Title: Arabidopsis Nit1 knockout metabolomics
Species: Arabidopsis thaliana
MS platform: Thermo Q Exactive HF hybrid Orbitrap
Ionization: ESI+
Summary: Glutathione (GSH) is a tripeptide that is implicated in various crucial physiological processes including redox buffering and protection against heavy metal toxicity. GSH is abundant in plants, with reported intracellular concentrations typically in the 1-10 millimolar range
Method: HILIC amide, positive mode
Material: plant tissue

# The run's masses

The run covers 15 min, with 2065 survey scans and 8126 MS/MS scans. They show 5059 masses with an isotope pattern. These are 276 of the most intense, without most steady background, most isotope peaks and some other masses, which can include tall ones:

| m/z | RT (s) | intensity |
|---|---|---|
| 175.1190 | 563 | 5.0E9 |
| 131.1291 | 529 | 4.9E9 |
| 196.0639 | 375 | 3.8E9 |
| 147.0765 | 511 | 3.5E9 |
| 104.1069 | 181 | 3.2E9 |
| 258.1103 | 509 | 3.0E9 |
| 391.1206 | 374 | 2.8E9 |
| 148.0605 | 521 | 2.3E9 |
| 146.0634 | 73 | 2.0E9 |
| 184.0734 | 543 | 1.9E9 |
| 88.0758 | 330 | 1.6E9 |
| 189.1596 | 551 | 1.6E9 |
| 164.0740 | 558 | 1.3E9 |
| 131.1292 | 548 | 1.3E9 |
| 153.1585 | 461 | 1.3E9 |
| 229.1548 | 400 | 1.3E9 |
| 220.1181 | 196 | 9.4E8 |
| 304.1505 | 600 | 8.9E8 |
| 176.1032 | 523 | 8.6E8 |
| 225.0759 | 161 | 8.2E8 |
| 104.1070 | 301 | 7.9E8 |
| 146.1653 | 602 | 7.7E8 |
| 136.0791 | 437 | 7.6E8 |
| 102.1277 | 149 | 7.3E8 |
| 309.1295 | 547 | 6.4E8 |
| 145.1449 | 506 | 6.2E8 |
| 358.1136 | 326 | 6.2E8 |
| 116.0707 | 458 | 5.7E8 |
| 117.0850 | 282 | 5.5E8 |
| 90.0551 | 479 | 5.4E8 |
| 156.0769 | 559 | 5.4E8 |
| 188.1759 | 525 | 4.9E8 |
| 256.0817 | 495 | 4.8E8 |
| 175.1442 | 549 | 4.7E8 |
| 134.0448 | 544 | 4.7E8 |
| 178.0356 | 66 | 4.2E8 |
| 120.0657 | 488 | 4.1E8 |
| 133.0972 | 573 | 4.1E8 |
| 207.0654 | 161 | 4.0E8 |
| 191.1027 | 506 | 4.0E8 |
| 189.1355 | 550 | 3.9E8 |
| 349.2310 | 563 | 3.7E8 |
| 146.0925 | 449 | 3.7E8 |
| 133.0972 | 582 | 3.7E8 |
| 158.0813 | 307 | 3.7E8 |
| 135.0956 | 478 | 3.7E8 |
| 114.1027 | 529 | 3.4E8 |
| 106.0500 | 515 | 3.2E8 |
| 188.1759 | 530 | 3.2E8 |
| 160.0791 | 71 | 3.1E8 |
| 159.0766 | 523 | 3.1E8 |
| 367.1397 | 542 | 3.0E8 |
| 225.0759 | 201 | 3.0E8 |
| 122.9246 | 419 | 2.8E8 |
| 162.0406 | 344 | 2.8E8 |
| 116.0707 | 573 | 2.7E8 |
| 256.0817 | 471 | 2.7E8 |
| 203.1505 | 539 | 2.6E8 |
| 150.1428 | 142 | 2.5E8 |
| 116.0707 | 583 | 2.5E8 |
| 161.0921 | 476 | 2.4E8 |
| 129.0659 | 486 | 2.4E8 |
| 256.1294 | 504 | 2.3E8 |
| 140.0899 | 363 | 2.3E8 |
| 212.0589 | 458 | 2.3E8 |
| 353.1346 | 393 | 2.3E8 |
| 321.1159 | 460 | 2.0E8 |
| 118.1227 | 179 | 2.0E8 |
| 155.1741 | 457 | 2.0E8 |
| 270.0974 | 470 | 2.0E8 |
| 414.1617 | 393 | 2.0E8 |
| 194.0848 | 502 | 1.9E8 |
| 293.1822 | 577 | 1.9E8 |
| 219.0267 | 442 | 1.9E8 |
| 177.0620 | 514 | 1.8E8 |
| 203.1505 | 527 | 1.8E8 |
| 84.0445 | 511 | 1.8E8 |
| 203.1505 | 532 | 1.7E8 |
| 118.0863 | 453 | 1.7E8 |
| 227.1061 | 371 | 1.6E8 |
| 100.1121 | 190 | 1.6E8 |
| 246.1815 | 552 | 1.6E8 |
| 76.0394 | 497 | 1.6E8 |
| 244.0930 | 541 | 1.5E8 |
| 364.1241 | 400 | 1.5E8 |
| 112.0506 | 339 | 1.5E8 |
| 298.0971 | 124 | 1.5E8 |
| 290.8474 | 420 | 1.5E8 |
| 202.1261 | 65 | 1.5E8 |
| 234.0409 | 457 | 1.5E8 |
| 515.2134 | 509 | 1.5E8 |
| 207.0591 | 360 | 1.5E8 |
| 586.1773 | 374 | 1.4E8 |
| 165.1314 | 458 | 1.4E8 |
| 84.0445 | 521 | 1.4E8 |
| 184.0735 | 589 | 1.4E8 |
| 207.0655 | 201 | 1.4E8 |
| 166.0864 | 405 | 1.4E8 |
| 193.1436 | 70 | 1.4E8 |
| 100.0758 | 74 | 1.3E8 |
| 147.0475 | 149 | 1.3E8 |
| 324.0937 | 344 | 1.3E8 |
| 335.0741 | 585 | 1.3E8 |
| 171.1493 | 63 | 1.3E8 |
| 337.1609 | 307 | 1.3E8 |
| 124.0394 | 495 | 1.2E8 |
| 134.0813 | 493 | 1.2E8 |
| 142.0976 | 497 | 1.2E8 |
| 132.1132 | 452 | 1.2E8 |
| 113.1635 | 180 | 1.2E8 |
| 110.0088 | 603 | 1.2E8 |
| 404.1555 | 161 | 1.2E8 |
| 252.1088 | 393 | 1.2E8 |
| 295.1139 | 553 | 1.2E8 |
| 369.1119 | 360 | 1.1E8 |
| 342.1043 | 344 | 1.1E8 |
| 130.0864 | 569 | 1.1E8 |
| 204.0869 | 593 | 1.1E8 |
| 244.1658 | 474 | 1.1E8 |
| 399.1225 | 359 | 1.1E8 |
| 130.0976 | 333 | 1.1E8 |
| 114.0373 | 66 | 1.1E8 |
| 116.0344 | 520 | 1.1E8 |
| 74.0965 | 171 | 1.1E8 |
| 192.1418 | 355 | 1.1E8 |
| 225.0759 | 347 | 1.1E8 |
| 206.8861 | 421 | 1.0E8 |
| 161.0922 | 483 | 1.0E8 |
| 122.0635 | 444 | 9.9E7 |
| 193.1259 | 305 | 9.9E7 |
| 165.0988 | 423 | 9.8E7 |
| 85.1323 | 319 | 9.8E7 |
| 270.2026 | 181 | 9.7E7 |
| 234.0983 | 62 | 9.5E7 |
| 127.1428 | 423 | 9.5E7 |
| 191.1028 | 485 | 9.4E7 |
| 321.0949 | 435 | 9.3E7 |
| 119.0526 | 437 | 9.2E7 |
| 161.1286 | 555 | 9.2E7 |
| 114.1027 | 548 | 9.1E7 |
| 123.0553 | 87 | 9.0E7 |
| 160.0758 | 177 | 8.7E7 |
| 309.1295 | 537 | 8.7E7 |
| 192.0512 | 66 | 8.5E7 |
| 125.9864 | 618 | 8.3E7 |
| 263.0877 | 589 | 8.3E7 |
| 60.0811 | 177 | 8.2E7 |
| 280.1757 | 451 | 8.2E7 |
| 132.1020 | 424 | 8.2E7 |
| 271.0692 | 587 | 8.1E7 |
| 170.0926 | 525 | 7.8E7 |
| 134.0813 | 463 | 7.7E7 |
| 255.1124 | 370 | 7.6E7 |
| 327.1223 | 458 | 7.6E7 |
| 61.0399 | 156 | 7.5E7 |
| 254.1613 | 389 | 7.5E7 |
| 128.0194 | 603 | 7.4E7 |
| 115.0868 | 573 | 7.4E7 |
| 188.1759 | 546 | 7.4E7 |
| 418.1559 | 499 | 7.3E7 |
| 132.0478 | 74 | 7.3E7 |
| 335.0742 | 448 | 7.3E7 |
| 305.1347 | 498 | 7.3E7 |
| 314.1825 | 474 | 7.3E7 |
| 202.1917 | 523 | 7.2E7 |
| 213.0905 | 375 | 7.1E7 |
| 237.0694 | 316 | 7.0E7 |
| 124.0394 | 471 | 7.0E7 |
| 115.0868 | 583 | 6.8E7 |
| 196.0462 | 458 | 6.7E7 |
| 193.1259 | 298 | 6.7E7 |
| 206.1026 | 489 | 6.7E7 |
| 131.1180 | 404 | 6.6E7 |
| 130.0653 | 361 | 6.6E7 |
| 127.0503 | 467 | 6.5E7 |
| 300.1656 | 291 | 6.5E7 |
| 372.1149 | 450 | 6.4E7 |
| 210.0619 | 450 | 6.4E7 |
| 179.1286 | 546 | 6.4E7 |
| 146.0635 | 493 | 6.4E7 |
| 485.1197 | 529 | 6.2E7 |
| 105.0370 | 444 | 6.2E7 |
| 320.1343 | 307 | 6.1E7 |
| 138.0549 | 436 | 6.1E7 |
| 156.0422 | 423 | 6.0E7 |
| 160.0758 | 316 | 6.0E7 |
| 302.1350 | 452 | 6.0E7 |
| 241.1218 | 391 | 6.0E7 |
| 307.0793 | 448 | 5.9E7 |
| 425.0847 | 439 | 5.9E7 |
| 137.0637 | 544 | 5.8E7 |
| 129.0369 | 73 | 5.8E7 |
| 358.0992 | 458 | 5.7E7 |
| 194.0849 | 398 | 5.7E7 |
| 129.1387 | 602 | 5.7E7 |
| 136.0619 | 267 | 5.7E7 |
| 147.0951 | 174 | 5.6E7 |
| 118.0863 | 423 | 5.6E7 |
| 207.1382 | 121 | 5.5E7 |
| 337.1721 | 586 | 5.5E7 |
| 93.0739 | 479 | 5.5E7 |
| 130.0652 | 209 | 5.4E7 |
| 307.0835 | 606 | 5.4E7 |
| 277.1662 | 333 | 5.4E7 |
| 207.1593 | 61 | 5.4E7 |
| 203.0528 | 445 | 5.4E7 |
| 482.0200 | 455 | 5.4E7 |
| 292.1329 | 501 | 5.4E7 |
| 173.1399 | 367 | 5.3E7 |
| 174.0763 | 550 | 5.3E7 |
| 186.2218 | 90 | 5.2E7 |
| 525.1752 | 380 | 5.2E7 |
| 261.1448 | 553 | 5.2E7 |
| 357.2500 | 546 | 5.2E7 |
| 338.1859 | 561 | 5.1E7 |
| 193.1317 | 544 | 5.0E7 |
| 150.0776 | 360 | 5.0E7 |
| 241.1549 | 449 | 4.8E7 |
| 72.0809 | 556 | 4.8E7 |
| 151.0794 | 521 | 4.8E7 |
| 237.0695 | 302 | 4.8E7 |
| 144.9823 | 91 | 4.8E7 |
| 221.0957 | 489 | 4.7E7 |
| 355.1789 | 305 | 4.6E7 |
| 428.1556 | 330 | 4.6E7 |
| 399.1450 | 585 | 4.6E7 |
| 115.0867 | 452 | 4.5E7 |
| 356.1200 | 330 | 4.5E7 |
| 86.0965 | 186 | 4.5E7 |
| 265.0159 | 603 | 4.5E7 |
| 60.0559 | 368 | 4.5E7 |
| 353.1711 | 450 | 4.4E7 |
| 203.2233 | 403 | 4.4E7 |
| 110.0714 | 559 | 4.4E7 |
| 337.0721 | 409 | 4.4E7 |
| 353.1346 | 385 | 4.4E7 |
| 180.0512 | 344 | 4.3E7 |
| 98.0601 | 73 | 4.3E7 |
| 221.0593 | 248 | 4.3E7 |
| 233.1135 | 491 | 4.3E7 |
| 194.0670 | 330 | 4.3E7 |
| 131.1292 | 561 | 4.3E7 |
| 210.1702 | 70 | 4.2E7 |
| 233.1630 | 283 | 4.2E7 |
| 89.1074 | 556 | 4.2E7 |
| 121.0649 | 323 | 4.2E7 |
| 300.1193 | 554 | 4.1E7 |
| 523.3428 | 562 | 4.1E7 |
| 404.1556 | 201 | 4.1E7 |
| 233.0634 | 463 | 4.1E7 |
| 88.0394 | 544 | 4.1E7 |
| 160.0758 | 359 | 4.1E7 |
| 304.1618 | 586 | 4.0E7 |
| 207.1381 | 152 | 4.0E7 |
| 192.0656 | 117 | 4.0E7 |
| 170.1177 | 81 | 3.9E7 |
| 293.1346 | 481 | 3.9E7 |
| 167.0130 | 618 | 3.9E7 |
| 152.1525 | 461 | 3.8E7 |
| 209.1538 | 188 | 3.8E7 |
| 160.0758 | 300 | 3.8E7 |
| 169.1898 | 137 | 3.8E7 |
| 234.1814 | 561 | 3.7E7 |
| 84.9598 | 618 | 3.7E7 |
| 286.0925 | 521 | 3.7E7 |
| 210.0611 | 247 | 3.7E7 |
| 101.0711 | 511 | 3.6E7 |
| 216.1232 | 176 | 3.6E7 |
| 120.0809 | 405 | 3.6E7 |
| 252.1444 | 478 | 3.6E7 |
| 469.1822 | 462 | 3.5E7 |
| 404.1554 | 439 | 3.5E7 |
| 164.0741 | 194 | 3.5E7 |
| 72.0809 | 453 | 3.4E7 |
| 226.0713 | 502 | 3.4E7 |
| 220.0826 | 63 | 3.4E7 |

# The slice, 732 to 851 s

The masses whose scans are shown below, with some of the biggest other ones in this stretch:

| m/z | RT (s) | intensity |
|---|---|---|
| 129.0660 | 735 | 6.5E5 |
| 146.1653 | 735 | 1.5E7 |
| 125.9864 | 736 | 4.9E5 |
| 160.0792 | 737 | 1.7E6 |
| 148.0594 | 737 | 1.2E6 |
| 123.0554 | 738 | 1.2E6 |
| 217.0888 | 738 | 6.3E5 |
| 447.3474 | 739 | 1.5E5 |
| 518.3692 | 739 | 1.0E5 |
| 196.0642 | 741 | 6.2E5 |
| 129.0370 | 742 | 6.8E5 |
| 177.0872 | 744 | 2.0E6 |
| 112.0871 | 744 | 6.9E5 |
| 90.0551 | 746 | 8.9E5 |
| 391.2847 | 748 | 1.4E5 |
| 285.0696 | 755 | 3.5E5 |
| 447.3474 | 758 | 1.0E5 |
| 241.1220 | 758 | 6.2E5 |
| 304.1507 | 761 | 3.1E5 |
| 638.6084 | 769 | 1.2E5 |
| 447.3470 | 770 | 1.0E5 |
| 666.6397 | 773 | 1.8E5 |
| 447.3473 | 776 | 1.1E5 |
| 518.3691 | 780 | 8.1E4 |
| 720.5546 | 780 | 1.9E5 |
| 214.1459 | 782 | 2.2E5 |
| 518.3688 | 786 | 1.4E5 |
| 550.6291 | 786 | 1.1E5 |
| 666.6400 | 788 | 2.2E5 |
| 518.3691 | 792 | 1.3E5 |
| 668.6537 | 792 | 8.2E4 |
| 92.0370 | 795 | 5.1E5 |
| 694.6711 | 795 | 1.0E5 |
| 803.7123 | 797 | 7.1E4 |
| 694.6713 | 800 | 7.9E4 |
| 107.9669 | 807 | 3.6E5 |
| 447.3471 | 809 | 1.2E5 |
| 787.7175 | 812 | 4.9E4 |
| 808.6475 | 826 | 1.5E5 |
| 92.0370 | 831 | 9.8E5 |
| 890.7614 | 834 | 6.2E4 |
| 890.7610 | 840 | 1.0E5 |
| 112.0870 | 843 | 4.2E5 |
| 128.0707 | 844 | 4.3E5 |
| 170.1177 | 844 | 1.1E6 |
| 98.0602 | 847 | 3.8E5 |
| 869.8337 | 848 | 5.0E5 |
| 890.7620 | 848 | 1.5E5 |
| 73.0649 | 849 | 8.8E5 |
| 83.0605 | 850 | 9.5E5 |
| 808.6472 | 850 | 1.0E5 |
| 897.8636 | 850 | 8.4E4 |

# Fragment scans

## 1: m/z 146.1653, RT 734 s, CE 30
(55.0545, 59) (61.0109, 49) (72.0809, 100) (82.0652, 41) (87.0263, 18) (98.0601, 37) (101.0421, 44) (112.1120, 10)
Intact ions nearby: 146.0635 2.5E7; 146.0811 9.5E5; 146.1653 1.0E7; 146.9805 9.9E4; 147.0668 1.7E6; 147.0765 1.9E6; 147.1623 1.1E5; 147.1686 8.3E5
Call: [M+H]+ of C7H19N3; best candidate, uncertain: spermidine, NCCCCNCCCN. The spectrum may be mixed.

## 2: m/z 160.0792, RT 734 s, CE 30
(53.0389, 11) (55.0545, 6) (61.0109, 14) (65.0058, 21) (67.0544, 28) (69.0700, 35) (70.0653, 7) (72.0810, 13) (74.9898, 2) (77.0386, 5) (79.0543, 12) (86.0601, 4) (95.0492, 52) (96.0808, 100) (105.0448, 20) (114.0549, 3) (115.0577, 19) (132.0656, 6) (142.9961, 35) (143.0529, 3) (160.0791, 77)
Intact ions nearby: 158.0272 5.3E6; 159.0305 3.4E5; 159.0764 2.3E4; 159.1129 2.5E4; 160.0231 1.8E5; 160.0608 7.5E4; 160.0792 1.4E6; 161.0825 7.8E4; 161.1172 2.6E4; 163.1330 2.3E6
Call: [M+H]+ of C7H13NOS; best candidate, uncertain: 6-methylsulfinylhexanenitrile, C[S+]([O-])CCCCCC#N.
Assigned peaks:
m/z 53.0389 C4H5+
m/z 55.0545 C4H7+
m/z 61.0109 C2H5S+ (loss of C5H9NO)
m/z 65.0058 CH5OS+ (loss of C6H9N)
m/z 67.0544 C5H7+ (loss of C2H7NOS)
m/z 69.0700 C5H9+ (loss of C2H5NOS)
m/z 70.0653 C4H8N+ (loss of C3H6OS)
m/z 72.0810 C4H10N+ (loss of C3H4OS)
m/z 77.0386 C6H5+
m/z 79.0543 C6H7+
m/z 95.0492 C6H7O+
m/z 96.0808 C6H10N+ (loss of CH4OS)
m/z 115.0577 C6H11S+ (loss of CH3NO)
m/z 160.0791 C7H14NOS+ (precursor)
Structure candidates for C7H13NOS [M+H]+, most likely first:
6-methylsulfinylhexanenitrile, C[S+]([O-])CCCCCC#N: 0.51
6-(methylthio)hexanenitrile oxide, CSCCCCCC#[N+][O-]: 0.07
other: 0.42

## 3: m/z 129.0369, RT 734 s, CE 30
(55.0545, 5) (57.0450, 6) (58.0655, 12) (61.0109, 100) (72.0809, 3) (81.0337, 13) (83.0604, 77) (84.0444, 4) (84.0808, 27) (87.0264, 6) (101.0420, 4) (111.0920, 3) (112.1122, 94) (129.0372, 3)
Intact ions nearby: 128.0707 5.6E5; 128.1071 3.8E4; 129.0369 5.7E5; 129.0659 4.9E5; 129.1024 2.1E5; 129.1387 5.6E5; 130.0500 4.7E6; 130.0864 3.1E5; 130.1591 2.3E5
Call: Small ions: 83.0604 C4H7N2+, 81.0337 C5H5O+, 57.0450 C2H5N2+, 55.0545 C4H7+. No formula scored well. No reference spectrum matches. The spectrum may be mixed.

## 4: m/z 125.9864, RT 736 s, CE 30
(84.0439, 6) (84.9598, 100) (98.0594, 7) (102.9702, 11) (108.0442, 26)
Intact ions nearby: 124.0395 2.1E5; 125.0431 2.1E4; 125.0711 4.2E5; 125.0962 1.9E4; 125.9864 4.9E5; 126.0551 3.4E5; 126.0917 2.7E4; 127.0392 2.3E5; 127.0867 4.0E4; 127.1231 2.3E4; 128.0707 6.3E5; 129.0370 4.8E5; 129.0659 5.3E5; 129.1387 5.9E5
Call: Reads as calcium adduct ion (CaC3H4NO2+).

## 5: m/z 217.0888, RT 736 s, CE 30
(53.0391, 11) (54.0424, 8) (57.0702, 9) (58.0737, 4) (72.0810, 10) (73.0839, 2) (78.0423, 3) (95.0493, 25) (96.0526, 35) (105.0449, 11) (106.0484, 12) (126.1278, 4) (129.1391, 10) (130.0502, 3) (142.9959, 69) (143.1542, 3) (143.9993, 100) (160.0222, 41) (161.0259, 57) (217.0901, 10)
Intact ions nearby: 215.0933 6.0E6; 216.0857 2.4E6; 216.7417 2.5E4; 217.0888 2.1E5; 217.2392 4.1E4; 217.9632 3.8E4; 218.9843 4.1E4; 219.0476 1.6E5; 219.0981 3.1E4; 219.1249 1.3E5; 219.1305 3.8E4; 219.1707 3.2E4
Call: Reads as magnesium adduct ion (MgC4H16N3O4Na+).

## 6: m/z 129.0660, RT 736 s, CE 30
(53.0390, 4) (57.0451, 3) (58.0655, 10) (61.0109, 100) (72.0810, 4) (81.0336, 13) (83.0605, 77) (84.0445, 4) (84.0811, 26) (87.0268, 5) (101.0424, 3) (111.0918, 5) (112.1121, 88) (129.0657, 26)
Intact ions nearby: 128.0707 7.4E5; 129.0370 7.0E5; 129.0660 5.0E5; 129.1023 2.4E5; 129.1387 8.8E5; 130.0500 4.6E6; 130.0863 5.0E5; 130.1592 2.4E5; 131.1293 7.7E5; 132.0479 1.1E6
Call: C5H9N2O2+; most likely C5H8N2O2 as [M+H]+. No structure assigned. Some main peaks are unassigned, so the spectrum may be mixed. The spectrum may be mixed.

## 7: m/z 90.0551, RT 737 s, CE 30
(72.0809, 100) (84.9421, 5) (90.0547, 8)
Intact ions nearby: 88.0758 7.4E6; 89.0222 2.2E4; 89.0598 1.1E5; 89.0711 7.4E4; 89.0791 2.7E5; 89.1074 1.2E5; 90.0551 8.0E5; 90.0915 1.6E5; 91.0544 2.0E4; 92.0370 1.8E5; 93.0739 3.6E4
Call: The ion is C3H8NO2+. This scan alone may not settle the call. Some main peaks are unassigned, so the spectrum may be mixed.

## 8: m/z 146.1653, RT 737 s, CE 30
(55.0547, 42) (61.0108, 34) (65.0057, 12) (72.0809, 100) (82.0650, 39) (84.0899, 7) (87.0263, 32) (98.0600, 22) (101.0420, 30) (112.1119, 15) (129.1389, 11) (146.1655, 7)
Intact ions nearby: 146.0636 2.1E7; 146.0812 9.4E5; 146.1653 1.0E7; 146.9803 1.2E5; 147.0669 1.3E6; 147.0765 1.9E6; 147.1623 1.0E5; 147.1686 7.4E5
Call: [M+H]+ of C7H19N3; best candidate, uncertain: spermidine, NCCCCNCCCN. The spectrum may be mixed.

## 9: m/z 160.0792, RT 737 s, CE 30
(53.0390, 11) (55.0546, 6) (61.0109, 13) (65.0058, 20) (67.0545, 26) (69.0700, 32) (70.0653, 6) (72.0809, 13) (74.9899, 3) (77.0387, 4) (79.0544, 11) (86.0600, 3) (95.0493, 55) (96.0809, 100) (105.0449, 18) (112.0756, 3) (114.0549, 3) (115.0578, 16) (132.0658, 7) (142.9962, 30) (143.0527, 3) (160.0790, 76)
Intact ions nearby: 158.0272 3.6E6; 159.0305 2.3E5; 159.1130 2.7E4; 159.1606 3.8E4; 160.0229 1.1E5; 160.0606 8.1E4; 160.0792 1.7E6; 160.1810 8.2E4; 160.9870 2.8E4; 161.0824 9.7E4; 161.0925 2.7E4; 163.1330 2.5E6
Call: [M+H]+ of C7H13NOS; best candidate, uncertain: 6-methylsulfinylhexanenitrile, C[S+]([O-])CCCCCC#N.
Assigned peaks:
m/z 53.0390 C4H5+
m/z 55.0546 C4H7+
m/z 61.0109 C2H5S+ (loss of C5H9NO)
m/z 65.0058 CH5OS+ (loss of C6H9N)
m/z 67.0545 C5H7+ (loss of C2H7NOS)
m/z 69.0700 C5H9+ (loss of C2H5NOS)
m/z 70.0653 C4H8N+ (loss of C3H6OS)
m/z 72.0809 C4H10N+ (loss of C3H4OS)
m/z 77.0387 C6H5+
m/z 79.0544 C6H7+
m/z 95.0493 C6H7O+
m/z 96.0809 C6H10N+ (loss of CH4OS)
m/z 115.0578 C6H11S+ (loss of CH3NO)
m/z 160.0790 C7H14NOS+ (precursor)
Structure candidates for C7H13NOS [M+H]+, most likely first:
6-methylsulfinylhexanenitrile, C[S+]([O-])CCCCCC#N: 0.51
6-(methylthio)hexanenitrile oxide, CSCCCCCC#[N+][O-]: 0.07
other: 0.42

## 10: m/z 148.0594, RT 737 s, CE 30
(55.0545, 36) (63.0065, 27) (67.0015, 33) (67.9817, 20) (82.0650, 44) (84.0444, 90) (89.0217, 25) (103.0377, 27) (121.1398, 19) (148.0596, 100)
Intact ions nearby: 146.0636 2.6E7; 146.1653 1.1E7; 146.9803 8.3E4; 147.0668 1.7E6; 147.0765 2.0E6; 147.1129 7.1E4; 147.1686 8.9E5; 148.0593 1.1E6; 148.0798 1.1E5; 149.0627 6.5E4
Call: Losses from the precursor: CH3NO to 103.0377, CH2O2 + H2O to 84.0444. Small ions: 84.0444 C4H6NO+, 82.0650 C5H8N+. Often a marker: 84.0444 (glutamate or glutamine fragment); isomers are possible. No formula scored well. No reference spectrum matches.

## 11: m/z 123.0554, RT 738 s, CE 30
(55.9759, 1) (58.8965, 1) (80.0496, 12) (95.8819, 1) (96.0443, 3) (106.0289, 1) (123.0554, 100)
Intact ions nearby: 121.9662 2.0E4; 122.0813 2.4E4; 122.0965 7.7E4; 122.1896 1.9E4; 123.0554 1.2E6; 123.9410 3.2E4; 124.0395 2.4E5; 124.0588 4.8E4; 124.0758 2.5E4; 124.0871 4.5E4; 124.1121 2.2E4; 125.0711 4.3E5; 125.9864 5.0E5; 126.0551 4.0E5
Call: [M+H]+ of C6H6N2O, probably Nicotinamide, NC(=O)c1cccnc1. Class: Pyridines and derivatives.
Assigned peaks:
m/z 80.0496 C5H6N+ (loss of HNCO)
m/z 96.0443 C5H6NO+ (loss of HCN)
m/z 106.0289 C6H4NO+ (loss of NH3)
m/z 123.0554 C6H7N2O+ (precursor)
Structure candidates for C6H6N2O [M+H]+, most likely first:
Nicotinamide, NC(=O)c1cccnc1: 0.74
other: 0.26

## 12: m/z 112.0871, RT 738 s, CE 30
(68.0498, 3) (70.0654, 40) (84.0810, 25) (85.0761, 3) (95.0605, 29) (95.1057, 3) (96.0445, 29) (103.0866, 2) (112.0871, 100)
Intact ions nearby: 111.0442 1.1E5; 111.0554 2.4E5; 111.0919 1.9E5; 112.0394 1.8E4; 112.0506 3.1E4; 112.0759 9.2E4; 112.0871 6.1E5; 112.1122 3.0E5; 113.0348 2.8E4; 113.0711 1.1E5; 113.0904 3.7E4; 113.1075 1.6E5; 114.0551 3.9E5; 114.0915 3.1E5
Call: C5H10N3+; most likely C5H9N3 as [M+H]+. No structure assigned.
Assigned peaks:
m/z 68.0498 C4H6N+ (loss of CH4N2)
m/z 70.0654 C4H8N+ (loss of CH2N2)
m/z 85.0761 C4H9N2+ (loss of HCN)
m/z 95.0605 C5H7N2+ (loss of NH3)
m/z 112.0871 C5H10N3+ (precursor)
Structure candidates for C5H9N3 [M+H]+, most likely first:
2,5-dihydropyrrole-1-carboximidamide, N=C(N)N1CC=CC1: 0.29
5-imino-3,4-dihydro-2H-pyridin-6-amine, N=C1CCCN=C1N: 0.06
other: 0.65

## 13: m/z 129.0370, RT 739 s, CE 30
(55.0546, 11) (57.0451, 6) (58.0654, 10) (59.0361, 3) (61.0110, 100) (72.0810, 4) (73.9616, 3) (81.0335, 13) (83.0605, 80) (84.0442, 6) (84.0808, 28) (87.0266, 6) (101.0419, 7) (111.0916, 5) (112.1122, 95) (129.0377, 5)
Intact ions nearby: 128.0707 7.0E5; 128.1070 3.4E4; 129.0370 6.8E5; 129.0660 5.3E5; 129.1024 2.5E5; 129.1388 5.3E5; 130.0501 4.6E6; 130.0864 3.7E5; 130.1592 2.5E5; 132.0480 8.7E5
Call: Small ions: 83.0605 C4H7N2+, 81.0335 C5H5O+, 57.0451 C2H5N2+, 55.0546 C4H7+. No formula scored well. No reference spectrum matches. The spectrum may be mixed.

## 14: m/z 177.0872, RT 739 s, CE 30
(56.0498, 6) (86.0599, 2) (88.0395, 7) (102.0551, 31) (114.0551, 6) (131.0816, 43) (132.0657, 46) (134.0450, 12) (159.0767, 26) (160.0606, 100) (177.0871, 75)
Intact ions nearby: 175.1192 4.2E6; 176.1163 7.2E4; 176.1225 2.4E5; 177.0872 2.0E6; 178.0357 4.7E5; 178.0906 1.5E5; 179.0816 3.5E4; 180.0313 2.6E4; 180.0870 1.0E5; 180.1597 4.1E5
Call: [M+H]+ of C6H12N2O4, probably 2-[2-aminoethyl(carboxymethyl)amino]acetic acid, NCCN(CC(=O)O)CC(=O)O. Class: Carboxylic acids and derivatives.
Assigned peaks:
m/z 56.0498 C3H6N+
m/z 88.0395 C3H6NO2+ (loss of C3H7NO2)
m/z 102.0551 C4H8NO2+ (loss of C2H5NO2)
m/z 114.0551 C5H8NO2+ (loss of CH5NO2)
m/z 131.0816 C5H11N2O2+ (loss of CH2O2)
m/z 132.0657 C5H10NO3+ (loss of CH3NO)
m/z 134.0450 C4H8NO4+ (loss of C2H5N)
m/z 159.0767 C6H11N2O3+ (loss of H2O)
m/z 160.0606 C6H10NO4+ (loss of NH3)
m/z 177.0871 C6H13N2O4+ (precursor)
Structure candidates for C6H12N2O4 [M+H]+, most likely first:
2-[2-aminoethyl(carboxymethyl)amino]acetic acid, NCCN(CC(=O)O)CC(=O)O: 0.71
Ethylenediaminediacetic acid, O=C(O)CNCCNCC(=O)O: 0.04
other: 0.25

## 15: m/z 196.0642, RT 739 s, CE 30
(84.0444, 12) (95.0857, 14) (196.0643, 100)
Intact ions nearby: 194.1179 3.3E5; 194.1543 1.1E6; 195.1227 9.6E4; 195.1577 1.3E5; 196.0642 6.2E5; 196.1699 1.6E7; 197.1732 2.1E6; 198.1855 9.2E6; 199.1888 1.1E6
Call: Ion formula probably C6H14NO4S+. This scan alone may not settle the call. The spectrum may be mixed.

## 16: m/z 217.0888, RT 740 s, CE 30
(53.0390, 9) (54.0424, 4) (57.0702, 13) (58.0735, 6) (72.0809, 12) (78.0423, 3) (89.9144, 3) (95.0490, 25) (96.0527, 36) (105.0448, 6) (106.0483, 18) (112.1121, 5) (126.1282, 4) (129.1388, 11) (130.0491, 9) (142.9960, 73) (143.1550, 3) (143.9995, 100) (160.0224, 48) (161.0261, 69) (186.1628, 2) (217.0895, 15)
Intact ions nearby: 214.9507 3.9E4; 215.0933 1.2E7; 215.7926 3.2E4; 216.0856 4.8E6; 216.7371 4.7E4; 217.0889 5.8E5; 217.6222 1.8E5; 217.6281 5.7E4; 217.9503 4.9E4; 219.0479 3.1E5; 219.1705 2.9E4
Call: Reads as magnesium adduct ion (MgC4H16N3O4Na+).

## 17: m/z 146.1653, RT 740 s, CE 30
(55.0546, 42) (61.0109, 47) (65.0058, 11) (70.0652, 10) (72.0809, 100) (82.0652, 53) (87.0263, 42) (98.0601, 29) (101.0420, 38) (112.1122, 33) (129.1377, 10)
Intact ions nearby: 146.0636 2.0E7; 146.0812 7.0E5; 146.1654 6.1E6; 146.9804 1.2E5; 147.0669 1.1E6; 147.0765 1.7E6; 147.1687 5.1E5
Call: [M+H]+ of C7H19N3; best candidate, uncertain: spermidine, NCCCCNCCCN. Some main peaks are unassigned, so the spectrum may be mixed. The spectrum may be mixed.

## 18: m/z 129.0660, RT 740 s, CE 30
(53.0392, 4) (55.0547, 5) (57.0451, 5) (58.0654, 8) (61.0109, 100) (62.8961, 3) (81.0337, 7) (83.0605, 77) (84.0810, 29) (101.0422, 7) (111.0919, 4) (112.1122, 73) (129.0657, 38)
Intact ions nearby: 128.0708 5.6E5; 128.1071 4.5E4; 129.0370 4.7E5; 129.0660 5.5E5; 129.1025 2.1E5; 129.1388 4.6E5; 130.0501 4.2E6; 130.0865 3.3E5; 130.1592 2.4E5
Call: C5H9N2O2+; most likely C5H8N2O2 as [M+H]+. No structure assigned. Some main peaks are unassigned, so the spectrum may be mixed. The spectrum may be mixed.

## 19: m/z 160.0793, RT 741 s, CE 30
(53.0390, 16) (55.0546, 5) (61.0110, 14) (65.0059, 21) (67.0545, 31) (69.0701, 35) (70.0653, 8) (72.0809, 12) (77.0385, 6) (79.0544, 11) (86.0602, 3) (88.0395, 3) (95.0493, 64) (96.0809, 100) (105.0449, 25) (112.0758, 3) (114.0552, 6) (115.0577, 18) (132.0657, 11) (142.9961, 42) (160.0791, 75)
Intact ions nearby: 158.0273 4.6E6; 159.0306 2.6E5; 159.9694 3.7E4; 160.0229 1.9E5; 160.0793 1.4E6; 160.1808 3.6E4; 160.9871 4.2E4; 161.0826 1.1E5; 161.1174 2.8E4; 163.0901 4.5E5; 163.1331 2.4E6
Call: [M+H]+ of C7H13NOS; best candidate, uncertain: 6-methylsulfinylhexanenitrile, C[S+]([O-])CCCCCC#N.
Assigned peaks:
m/z 53.0390 C4H5+
m/z 55.0546 C4H7+
m/z 61.0110 C2H5S+ (loss of C5H9NO)
m/z 65.0059 CH5OS+ (loss of C6H9N)
m/z 67.0545 C5H7+ (loss of C2H7NOS)
m/z 69.0701 C5H9+ (loss of C2H5NOS)
m/z 70.0653 C4H8N+ (loss of C3H6OS)
m/z 72.0809 C4H10N+ (loss of C3H4OS)
m/z 77.0385 C6H5+
m/z 79.0544 C6H7+
m/z 95.0493 C6H7O+
m/z 96.0809 C6H10N+ (loss of CH4OS)
m/z 115.0577 C6H11S+ (loss of CH3NO)
m/z 160.0791 C7H14NOS+ (precursor)
Structure candidates for C7H13NOS [M+H]+, most likely first:
6-methylsulfinylhexanenitrile, C[S+]([O-])CCCCCC#N: 0.51
6-(methylthio)hexanenitrile oxide, CSCCCCCC#[N+][O-]: 0.07
other: 0.42

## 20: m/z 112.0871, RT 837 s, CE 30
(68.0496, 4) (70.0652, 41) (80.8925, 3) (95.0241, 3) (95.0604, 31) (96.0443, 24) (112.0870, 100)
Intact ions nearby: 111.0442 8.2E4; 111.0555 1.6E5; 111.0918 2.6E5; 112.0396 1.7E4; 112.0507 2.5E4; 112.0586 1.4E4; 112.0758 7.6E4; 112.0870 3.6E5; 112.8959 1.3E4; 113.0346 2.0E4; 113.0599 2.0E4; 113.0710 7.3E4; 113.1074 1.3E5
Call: C5H10N3+; most likely C5H9N3 as [M+H]+. No structure assigned.
Assigned peaks:
m/z 68.0496 C4H6N+ (loss of CH4N2)
m/z 70.0652 C4H8N+ (loss of CH2N2)
m/z 95.0604 C5H7N2+ (loss of NH3)
m/z 112.0870 C5H10N3+ (precursor)
Structure candidates for C5H9N3 [M+H]+, most likely first:
2,5-dihydropyrrole-1-carboximidamide, N=C(N)N1CC=CC1: 0.29
5-imino-3,4-dihydro-2H-pyridin-6-amine, N=C1CCCN=C1N: 0.06
other: 0.65

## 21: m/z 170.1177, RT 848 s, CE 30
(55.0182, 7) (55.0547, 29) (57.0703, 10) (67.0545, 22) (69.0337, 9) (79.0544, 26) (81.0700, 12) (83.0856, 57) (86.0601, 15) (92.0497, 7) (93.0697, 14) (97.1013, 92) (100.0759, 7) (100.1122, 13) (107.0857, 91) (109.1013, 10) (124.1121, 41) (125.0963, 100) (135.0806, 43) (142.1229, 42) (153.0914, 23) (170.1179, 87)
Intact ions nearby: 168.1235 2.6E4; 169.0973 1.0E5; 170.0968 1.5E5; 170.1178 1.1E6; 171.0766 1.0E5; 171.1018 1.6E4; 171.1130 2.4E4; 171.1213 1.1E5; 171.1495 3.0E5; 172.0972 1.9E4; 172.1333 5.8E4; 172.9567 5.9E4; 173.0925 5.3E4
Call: The ion is C9H16NO2+.
Assigned peaks:
m/z 55.0182 C3H3O+
m/z 55.0547 C4H7+
m/z 57.0703 C4H9+
m/z 67.0545 C5H7+
m/z 69.0337 C4H5O+
m/z 79.0544 C6H7+ (loss of C3H9NO2)
m/z 81.0700 C6H9+ (loss of C3H7NO2)
m/z 83.0856 C6H11+ (loss of C3H5NO2)
m/z 86.0601 C4H8NO+ (loss of C5H8O)
m/z 92.0497 C6H6N+
m/z 93.0697 C7H9+ (loss of C2H7NO2)
m/z 97.1013 C7H13+ (loss of C2H3NO2)
m/z 100.0759 C5H10NO+ (loss of C4H6O)
m/z 100.1122 C6H14N+ (loss of C3H2O2)
m/z 107.0857 C8H11+ (loss of CH5NO2)
m/z 109.1013 C8H13+ (loss of CH3NO2)
m/z 124.1121 C8H14N+ (loss of CH2O2)
m/z 125.0963 C8H13O+ (loss of CH3NO)
m/z 135.0806 C9H11O+ (loss of H2O + NH3)
m/z 142.1229 C8H16NO+ (loss of CO)
m/z 153.0914 C9H13O2+ (loss of NH3)
m/z 170.1179 C9H16NO2+ (precursor)

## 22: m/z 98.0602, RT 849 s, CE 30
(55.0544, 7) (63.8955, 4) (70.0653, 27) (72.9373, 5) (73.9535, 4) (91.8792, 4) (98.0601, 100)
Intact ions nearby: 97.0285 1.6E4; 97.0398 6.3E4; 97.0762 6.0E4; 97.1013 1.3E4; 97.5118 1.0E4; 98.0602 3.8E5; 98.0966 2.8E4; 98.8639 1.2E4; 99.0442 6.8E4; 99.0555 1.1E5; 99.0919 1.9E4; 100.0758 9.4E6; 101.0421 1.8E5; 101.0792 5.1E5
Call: The ion is C5H8NO+. May be an in-source fragment.
Assigned peaks:
m/z 55.0544 C4H7+ (loss of HNCO)
m/z 70.0653 C4H8N+ (loss of CO)
m/z 98.0601 C5H8NO+ (precursor)

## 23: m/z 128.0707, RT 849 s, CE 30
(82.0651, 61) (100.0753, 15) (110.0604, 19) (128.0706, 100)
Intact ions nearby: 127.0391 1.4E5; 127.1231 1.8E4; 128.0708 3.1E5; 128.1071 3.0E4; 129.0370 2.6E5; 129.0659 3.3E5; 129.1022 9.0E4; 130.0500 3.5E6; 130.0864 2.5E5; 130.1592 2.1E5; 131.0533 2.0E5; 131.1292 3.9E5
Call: The ion is C6H10NO2+.
Assigned peaks:
m/z 82.0651 C5H8N+ (loss of CH2O2)
m/z 100.0753 C5H10NO+ (loss of CO)
m/z 110.0604 C6H8NO+ (loss of H2O)
m/z 128.0706 C6H10NO2+ (precursor)

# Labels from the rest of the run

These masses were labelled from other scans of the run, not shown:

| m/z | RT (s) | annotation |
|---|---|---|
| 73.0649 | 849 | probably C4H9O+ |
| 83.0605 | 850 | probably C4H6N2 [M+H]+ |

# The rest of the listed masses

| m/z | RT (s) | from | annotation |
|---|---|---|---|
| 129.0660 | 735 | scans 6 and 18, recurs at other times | probably C5H8N2O2 [M+H]+ (the spectrum may be mixed) (perhaps background, or a peak's tail) |
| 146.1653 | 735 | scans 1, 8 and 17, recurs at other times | tentatively spermidine, C7H19N3 [M+H]+ (the spectrum may be mixed) (perhaps background, or a peak's tail) |
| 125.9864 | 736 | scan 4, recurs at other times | probably a calcium adduct ion (perhaps background, or a peak's tail) |
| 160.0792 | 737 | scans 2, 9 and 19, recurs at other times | tentatively 6-methylsulfinylhexanenitrile, C7H13NOS [M+H]+ (perhaps background, or a peak's tail) |
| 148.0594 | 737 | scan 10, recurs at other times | unassigned (perhaps background, or a peak's tail) |
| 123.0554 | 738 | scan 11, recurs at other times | likely Nicotinamide, C6H6N2O [M+H]+ (perhaps background, or a peak's tail) |
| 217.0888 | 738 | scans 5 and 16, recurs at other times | probably a magnesium adduct ion (perhaps background, or a peak's tail) |
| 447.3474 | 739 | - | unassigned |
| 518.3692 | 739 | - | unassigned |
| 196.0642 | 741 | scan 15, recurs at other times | tentatively C6H14NO4S+ (the spectrum may be mixed) (perhaps background, or a peak's tail) |
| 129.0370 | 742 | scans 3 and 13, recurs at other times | unassigned (perhaps background, or a peak's tail) |
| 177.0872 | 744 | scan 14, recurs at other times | likely 2-[2-aminoethyl(carboxymethyl)amino]acetic acid, C6H12N2O4 [M+H]+, usually a lab contaminant (perhaps background, or a peak's tail) |
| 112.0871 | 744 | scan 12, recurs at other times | probably C5H9N3 [M+H]+ (perhaps background, or a peak's tail) |
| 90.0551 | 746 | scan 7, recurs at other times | probably C3H8NO2+ (the spectrum may be mixed) (perhaps background, or a peak's tail) |
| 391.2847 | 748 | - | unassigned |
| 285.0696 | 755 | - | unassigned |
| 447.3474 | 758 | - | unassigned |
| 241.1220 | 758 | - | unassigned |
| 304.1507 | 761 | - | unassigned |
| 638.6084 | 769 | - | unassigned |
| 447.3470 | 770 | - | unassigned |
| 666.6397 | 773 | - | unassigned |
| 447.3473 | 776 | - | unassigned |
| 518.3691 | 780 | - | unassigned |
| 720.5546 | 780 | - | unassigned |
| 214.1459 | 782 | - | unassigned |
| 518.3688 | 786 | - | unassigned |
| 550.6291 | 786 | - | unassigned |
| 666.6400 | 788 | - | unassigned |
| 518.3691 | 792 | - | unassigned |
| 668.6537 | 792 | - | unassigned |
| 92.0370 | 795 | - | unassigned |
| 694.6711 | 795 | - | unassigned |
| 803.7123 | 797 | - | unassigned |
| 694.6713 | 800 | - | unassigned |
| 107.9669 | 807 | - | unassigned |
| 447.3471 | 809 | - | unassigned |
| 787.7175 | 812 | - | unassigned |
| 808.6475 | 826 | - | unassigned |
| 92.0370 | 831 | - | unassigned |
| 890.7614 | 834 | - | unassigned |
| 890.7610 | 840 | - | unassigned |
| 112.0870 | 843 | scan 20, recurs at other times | probably C5H9N3 [M+H]+ (perhaps background, or a peak's tail) |
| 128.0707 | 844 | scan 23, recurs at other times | C6H10NO2+ (perhaps background, or a peak's tail) |
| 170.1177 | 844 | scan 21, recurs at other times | C9H16NO2+ (perhaps background, or a peak's tail) |
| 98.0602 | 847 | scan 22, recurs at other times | C5H8NO+ (perhaps background, or a peak's tail) |
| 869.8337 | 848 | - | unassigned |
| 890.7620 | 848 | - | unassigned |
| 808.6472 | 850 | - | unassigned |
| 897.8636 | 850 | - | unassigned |